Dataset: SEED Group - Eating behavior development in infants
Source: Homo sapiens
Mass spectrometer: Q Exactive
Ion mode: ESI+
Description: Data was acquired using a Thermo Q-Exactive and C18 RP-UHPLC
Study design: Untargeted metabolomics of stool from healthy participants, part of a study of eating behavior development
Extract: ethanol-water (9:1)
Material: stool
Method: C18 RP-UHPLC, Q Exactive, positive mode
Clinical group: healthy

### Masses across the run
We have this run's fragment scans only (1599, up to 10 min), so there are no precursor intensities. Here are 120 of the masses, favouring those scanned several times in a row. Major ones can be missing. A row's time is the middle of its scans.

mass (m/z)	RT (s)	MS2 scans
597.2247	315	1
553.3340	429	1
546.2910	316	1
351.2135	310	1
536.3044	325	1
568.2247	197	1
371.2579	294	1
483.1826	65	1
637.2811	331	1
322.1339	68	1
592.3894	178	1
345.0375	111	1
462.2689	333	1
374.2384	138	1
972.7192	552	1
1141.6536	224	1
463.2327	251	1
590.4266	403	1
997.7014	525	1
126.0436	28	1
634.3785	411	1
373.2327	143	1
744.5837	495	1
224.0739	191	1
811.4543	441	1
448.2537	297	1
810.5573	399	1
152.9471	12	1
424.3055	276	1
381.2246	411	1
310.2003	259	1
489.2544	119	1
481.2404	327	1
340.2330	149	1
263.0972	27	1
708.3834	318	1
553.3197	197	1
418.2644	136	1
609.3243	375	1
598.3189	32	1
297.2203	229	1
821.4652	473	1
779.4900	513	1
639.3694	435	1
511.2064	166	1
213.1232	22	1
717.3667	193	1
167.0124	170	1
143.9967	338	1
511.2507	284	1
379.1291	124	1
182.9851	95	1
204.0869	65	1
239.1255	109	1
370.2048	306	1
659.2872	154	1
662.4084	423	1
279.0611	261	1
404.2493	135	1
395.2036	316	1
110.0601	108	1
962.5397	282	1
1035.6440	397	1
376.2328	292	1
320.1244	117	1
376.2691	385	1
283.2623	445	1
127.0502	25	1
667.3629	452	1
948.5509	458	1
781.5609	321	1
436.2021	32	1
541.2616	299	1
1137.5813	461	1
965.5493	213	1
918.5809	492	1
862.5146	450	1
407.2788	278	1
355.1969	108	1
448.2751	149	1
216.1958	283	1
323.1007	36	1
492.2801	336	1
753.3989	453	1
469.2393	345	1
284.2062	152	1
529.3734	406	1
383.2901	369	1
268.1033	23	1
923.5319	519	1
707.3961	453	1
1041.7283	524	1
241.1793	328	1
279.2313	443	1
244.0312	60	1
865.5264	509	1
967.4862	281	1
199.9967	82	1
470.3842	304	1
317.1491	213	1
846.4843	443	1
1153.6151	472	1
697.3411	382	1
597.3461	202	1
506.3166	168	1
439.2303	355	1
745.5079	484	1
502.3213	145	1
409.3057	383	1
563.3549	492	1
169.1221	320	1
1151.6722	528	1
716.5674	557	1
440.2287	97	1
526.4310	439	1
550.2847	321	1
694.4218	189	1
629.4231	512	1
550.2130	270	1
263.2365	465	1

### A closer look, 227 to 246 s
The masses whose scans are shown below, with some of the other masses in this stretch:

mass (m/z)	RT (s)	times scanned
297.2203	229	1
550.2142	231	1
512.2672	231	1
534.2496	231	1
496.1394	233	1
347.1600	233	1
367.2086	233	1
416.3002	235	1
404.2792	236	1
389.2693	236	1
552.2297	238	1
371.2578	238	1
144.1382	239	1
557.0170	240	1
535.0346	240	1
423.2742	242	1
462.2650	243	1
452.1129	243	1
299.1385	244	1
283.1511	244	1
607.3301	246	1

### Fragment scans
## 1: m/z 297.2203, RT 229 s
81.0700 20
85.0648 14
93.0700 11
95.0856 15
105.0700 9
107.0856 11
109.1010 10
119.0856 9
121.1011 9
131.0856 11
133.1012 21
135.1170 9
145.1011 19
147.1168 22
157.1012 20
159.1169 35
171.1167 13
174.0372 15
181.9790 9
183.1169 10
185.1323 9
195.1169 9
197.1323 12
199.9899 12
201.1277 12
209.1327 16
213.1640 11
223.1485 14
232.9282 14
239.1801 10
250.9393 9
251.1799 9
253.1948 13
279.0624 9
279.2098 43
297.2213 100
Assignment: The ion is C21H29O+. (p = 1.00).
Annotated peaks:
  m/z 81.0700 C6H9+
  m/z 85.0648 C5H9O+
  m/z 93.0700 C7H9+
  m/z 95.0856 C7H11+
  m/z 105.0700 C8H9+
  m/z 107.0856 C8H11+
  m/z 109.1010 C8H13+
  m/z 119.0856 C9H11+
  m/z 131.0856 C10H11+
  m/z 135.1170 C10H15+
  m/z 145.1011 C11H13+
  m/z 147.1168 C11H15+
  m/z 157.1012 C12H13+
  m/z 159.1169 C12H15+
  m/z 171.1167 C13H15+
  m/z 183.1169 C14H15+
  m/z 185.1323 C14H17+
  m/z 195.1169 C15H15+
  m/z 197.1323 C15H17+
  m/z 201.1277 C14H17O+
  m/z 209.1327 C16H17+
  m/z 213.1640 C16H21+
  m/z 223.1485 C17H19+
  m/z 239.1801 C18H23+
  m/z 251.1799 C19H23+
  m/z 253.1948 C19H25+
  m/z 279.2098 C21H27+
  m/z 297.2213 C21H29O+ precursor
Chance of each structure:
  CC(=O)C1CCC2C3=CC=C4C=CCCC4(C)C3CCC12C as [M+H]+ (11%)
  CC(=O)C1CCC2=C3CC=C4CC(O)CCC4(C)C3CCC21C as [M+H-H2O]+ (9%)
  CC(=O)C1CCC2C3C=CC4=CCCCC4(C)C3CC(O)C12C as [M+H-H2O]+ (3%)
  other (77%)

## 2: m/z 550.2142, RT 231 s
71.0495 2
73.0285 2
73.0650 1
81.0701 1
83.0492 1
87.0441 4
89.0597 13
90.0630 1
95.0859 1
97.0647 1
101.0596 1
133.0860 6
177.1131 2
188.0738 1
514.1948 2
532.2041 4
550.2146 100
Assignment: Ion formula probably C24H32N5O10+. (p = 0.55).
Annotated peaks:
  m/z 71.0495 C4H7O+
  m/z 73.0285 C3H5O2+
  m/z 73.0650 C4H9O+
  m/z 81.0701 C6H9+
  m/z 83.0492 C5H7O+
  m/z 87.0441 C4H7O2+
  m/z 89.0597 C4H9O2+
  m/z 95.0859 C7H11+
  m/z 97.0647 C6H9O+
  m/z 101.0596 C5H9O2+
  m/z 514.1948 C24H28N5O8+
  m/z 532.2041 C24H30N5O9+
  m/z 550.2146 C24H32N5O10+ precursor

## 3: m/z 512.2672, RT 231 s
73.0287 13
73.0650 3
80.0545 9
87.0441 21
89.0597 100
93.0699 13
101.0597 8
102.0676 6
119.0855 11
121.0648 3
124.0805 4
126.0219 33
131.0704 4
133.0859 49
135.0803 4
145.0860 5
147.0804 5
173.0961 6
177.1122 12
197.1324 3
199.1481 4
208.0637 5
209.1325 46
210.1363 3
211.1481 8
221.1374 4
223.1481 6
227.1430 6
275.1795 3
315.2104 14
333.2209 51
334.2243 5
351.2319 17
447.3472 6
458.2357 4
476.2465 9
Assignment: Ion C26H42NO7S+, likely [M+H]+ of C26H41NO7S; structure open. (p = 0.73).
Annotated peaks:
  m/z 73.0287 C3H5O2+
  m/z 87.0441 C4H7O2+
  m/z 93.0699 C7H9+
  m/z 101.0597 C5H9O2+
  m/z 119.0855 C9H11+
  m/z 126.0219 C2H8NO3S+
  m/z 135.0803 C9H11O+
  m/z 145.0860 C7H13O3+
  m/z 147.0804 C10H11O+
  m/z 173.0961 C12H13O+
  m/z 208.0637 C7H14NO4S+
  m/z 209.1325 C16H17+
  m/z 211.1481 C16H19+
  m/z 223.1481 C17H19+
  m/z 227.1430 C16H19O+
  m/z 315.2104 C24H27+
  m/z 333.2209 C24H29O+
  m/z 351.2319 C24H31O2+
  m/z 458.2357 C26H36NO4S+
  m/z 476.2465 C26H38NO5S+

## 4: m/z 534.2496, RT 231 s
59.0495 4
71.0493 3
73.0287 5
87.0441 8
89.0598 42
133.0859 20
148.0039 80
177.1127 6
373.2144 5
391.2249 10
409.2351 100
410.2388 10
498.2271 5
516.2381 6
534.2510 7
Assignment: Appears at about the same time as scan 3, and the two masses fit one molecule, C26H41NO7S, as [M+H]+ there and [M+Na]+ here. That would make the ion C26H41NNaO7S+.
Annotated peaks:
  m/z 59.0495 C3H7O+
  m/z 73.0287 C3H5O2+
  m/z 87.0441 C4H7O2+
  m/z 148.0039 C2H7NNaO3S+
  m/z 409.2351 C24H34NaO4+
  m/z 516.2381 C26H39NNaO6S+
  m/z 534.2510 C26H41NNaO7S+ precursor

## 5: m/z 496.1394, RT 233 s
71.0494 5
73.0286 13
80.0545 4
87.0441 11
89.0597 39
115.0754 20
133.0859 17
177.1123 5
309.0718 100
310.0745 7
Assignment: Low-mass fragments fit 115.0754 C6H11O2+, 89.0597 C4H9O2+, 87.0441 C4H7O2+, 73.0286 C3H5O2+, 71.0494 C4H7O+. Often a marker: 89.0597 (polyethylene glycol unit); isomers are possible. Candidate ion formulas, none certain: C24H27NNaO7S+ 0.23. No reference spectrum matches.

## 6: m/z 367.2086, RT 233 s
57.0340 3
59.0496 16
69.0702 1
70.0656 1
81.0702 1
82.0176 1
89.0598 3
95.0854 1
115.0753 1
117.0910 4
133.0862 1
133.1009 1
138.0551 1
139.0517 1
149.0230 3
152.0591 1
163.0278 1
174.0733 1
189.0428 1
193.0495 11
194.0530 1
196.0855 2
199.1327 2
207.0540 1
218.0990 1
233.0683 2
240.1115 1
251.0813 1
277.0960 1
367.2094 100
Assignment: Ion C18H32NaO6+, likely [M+Na]+ of C18H32O6; structure open. This scan alone may not settle the call. (p = 0.73).
Annotated peaks:
  m/z 57.0340 C3H5O+
  m/z 59.0496 C3H7O+
  m/z 81.0702 C6H9+
  m/z 89.0598 C4H9O2+
  m/z 117.0910 C6H13O2+
  m/z 149.0230 C8H5O3+
  m/z 199.1327 C11H19O3+
  m/z 367.2094 C18H32NaO6+ precursor

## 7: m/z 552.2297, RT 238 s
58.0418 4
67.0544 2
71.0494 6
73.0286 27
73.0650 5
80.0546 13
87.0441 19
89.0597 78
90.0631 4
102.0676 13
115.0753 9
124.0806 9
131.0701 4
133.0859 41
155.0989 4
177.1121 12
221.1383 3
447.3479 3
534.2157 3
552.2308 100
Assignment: Candidate ion formulas, none certain: C23H38NO14+ 0.72. If C23H38NO14+: assigned ions: 534.2157 C23H36NO13+, 221.1383 C10H21O5+, 177.1121 C8H17O4+, 131.0701 C6H11O3+, 115.0753 C6H11O2+, 89.0597 C4H9O2+, 87.0441 C4H7O2+, 73.0650 C4H9O+, 73.0286 C3H5O2+, 71.0494 C4H7O+. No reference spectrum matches.

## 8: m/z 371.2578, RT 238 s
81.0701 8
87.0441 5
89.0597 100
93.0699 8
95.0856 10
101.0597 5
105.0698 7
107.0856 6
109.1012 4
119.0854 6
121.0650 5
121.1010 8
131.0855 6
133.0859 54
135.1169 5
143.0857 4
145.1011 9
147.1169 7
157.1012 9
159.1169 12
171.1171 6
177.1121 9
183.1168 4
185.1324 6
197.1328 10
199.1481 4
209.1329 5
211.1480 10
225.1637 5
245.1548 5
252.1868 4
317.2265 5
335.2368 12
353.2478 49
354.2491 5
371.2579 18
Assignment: Ion C24H35O3+, likely [M+H-2H2O]+ of C24H38O5; structure open. (p = 0.84).
Annotated peaks:
  m/z 81.0701 C6H9+
  m/z 87.0441 C4H7O2+
  m/z 93.0699 C7H9+
  m/z 95.0856 C7H11+
  m/z 101.0597 C5H9O2+
  m/z 105.0698 C8H9+
  m/z 107.0856 C8H11+
  m/z 109.1012 C8H13+
  m/z 119.0854 C9H11+
  m/z 121.0650 C8H9O+
  m/z 131.0855 C10H11+
  m/z 135.1169 C10H15+
  m/z 143.0857 C11H11+
  m/z 145.1011 C11H13+
  m/z 147.1169 C11H15+
  m/z 157.1012 C12H13+
  m/z 159.1169 C12H15+
  m/z 171.1171 C13H15+
  m/z 183.1168 C14H15+
  m/z 185.1324 C14H17+
  m/z 197.1328 C15H17+
  m/z 199.1481 C15H19+
  m/z 209.1329 C16H17+
  m/z 211.1480 C16H19+
  m/z 225.1637 C17H21+
  m/z 317.2265 C24H29+
  m/z 335.2368 C24H31O+
  m/z 353.2478 C24H33O2+
  m/z 371.2579 C24H35O3+ precursor

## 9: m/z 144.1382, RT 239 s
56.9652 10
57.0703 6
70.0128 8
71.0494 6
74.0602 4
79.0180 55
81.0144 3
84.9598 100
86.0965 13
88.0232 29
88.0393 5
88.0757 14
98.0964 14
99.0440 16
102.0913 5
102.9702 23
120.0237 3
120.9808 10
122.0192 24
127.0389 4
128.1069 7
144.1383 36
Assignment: Ion C8H18NO+, likely [M+H]+ of C8H17NO; structure open. Some main peaks are unassigned, so the spectrum may be mixed.

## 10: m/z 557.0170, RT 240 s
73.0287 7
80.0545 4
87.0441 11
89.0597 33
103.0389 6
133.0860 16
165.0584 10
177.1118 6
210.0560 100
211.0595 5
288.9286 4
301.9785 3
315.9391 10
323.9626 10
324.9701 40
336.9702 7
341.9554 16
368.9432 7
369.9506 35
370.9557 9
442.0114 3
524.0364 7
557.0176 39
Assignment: Reads as inorganic or metal-containing ion. (p = 0.80)

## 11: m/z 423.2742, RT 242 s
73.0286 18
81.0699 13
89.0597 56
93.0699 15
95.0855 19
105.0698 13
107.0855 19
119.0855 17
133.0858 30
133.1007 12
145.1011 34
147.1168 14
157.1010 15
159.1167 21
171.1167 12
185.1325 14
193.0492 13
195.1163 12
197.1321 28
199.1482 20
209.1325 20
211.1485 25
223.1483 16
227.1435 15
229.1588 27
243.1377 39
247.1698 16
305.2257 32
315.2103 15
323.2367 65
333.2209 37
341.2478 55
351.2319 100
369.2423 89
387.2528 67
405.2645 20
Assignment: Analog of 3a-7,12-diketo-cholanic-acid (CC(CCC(=O)O)C1CCC2C3C(=O)CC4CC(O)CCC4(C)C3CC(=O)C12C); mass difference +18.0106, +H2O. (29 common, 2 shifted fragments) That gives C24H39O6+. The scaffold is a hypothesis.
Annotated peaks:
  m/z 93.0699 C7H9+
  m/z 95.0855 C7H11+
  m/z 105.0698 C8H9+
  m/z 107.0855 C8H11+
  m/z 119.0855 C9H11+
  m/z 145.1011 C11H13+
  m/z 147.1168 C11H15+
  m/z 157.1010 C12H13+
  m/z 159.1167 C12H15+
  m/z 171.1167 C13H15+
  m/z 185.1325 C14H17+
  m/z 195.1163 C15H15+
  m/z 197.1321 C15H17+
  m/z 199.1482 C15H19+
  m/z 209.1325 C16H17+
  m/z 211.1485 C16H19+
  m/z 223.1483 C17H19+
  m/z 227.1435 C16H19O+
  m/z 229.1588 C16H21O+
  m/z 247.1698 C16H23O2+
  m/z 305.2257 C23H29+
  m/z 323.2367 C23H31O+
  m/z 333.2209 C24H29O+
  m/z 341.2478 C23H33O2+
  m/z 351.2319 C24H31O2+
  m/z 369.2423 C24H33O3+
  m/z 387.2528 C24H35O4+
  m/z 405.2645 C24H37O5+

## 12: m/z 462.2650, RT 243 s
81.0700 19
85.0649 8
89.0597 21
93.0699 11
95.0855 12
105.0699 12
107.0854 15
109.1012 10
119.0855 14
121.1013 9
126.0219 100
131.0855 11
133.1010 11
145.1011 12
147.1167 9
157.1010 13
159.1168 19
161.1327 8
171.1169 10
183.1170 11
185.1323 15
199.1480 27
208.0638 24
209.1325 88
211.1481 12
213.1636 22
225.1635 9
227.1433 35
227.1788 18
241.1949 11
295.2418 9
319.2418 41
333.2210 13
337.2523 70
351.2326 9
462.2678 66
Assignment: Ion formula probably C26H40NO4S+. (p = 0.64).
Annotated peaks:
  m/z 81.0700 C6H9+
  m/z 85.0649 C5H9O+
  m/z 93.0699 C7H9+
  m/z 95.0855 C7H11+
  m/z 105.0699 C8H9+
  m/z 107.0854 C8H11+
  m/z 109.1012 C8H13+
  m/z 119.0855 C9H11+
  m/z 126.0219 C2H8NO3S+
  m/z 131.0855 C10H11+
  m/z 145.1011 C11H13+
  m/z 147.1167 C11H15+
  m/z 157.1010 C12H13+
  m/z 159.1168 C12H15+
  m/z 161.1327 C12H17+
  m/z 171.1169 C13H15+
  m/z 183.1170 C14H15+
  m/z 185.1323 C14H17+
  m/z 199.1480 C15H19+
  m/z 208.0638 C7H14NO4S+
  m/z 209.1325 C16H17+
  m/z 211.1481 C16H19+
  m/z 213.1636 C16H21+
  m/z 225.1635 C17H21+
  m/z 227.1433 C16H19O+
  m/z 227.1788 C17H23+
  m/z 241.1949 C18H25+
  m/z 295.2418 C22H31+
  m/z 319.2418 C24H31+
  m/z 333.2210 C24H29O+
  m/z 337.2523 C24H33O+
  m/z 351.2326 C24H31O2+
  m/z 462.2678 C26H40NO4S+ precursor

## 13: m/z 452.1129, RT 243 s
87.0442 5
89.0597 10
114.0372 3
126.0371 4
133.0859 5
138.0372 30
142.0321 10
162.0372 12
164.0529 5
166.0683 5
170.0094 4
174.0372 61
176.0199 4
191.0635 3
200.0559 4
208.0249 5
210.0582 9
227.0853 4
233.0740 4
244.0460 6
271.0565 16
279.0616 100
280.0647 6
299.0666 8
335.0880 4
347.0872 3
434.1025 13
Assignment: Losses from the precursor: H2O to 434.1025. Low-mass fragments fit 89.0597 C4H9O2+. Candidate ion formulas, none certain: C19H22N3O8S+ 0.32; C22H23NNaO6S+ 0.13. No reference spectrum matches.

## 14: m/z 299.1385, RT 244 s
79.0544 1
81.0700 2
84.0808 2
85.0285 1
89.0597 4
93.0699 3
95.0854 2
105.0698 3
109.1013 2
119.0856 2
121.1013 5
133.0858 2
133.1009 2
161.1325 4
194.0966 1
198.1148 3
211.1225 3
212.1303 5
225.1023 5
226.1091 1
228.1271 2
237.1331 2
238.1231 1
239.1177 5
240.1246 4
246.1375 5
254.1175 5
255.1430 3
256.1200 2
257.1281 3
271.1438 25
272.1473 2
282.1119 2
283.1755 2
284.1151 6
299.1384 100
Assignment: Ion formula probably C17H19N2O3+. (p = 0.63).
Annotated peaks:
  m/z 79.0544 C6H7+
  m/z 81.0700 C6H9+
  m/z 84.0808 C5H10N+
  m/z 85.0285 C4H5O2+
  m/z 93.0699 C7H9+
  m/z 95.0854 C7H11+
  m/z 105.0698 C8H9+
  m/z 109.1013 C8H13+
  m/z 119.0856 C9H11+
  m/z 194.0966 C14H12N+
  m/z 198.1148 C13H14N2+•
  m/z 211.1225 C14H15N2+
  m/z 212.1303 C14H16N2+•
  m/z 225.1023 C14H13N2O+
  m/z 238.1231 C16H16NO+
  m/z 239.1177 C15H15N2O+
  m/z 240.1246 C15H16N2O+•
  m/z 254.1175 C16H16NO2+
  m/z 257.1281 C15H17N2O2+
  m/z 271.1438 C16H19N2O2+
  m/z 282.1119 C17H16NO3+
  m/z 284.1151 C16H16N2O3+•
  m/z 299.1384 C17H19N2O3+ precursor

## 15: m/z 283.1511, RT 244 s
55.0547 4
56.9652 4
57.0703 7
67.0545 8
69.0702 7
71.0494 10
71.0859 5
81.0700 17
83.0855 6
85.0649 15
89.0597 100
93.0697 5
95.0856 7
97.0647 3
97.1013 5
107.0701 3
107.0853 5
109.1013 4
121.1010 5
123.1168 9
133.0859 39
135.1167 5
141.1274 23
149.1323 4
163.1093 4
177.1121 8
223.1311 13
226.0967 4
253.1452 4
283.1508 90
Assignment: Ion formula probably C13H24NaO5+. (p = 0.83).
Annotated peaks:
  m/z 57.0703 C4H9+
  m/z 67.0545 C5H7+
  m/z 69.0702 C5H9+
  m/z 71.0494 C4H7O+
  m/z 71.0859 C5H11+
  m/z 81.0700 C6H9+
  m/z 83.0855 C6H11+
  m/z 85.0649 C5H9O+
  m/z 89.0597 C4H9O2+
  m/z 93.0697 C7H9+
  m/z 95.0856 C7H11+
  m/z 97.1013 C7H13+
  m/z 107.0853 C8H11+
  m/z 123.1168 C9H15+
  m/z 135.1167 C10H15+
  m/z 141.1274 C9H17O+
  m/z 177.1121 C8H17O4+
  m/z 223.1311 C11H20NaO3+
  m/z 283.1508 C13H24NaO5+ precursor

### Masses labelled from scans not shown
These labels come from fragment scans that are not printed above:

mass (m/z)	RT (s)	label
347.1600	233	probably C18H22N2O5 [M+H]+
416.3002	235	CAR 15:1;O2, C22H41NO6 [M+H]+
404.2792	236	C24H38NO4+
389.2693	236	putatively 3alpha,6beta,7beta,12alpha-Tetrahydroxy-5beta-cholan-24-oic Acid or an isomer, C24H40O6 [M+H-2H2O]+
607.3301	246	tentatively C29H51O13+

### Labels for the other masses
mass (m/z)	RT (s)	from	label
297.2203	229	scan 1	C21H29O+
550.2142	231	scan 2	tentatively C24H32N5O10+
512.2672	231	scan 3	probably C26H41NO7S [M+H]+
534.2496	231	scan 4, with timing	probably [M+Na]+ of the molecule that gives 512.2672 (C26H41NO7S)
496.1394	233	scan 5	no label
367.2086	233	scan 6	probably C18H32O6 [M+Na]+
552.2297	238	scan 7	no label
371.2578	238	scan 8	probably C24H38O5 [M+H-2H2O]+
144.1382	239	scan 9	probably C8H17NO [M+H]+ (the spectrum may be mixed)
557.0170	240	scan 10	probably an inorganic or metal-containing ion
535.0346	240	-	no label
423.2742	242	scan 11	C24H39O6+
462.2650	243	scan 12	tentatively C26H40NO4S+
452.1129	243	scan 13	no label
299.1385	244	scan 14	tentatively C17H19N2O3+
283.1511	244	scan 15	tentatively C13H24NaO5+

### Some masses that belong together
- At 231 s, 2 masses probably come from one molecule, C26H41NO7S: 512.2672 [M+H]+ and 534.2496 [M+Na]+.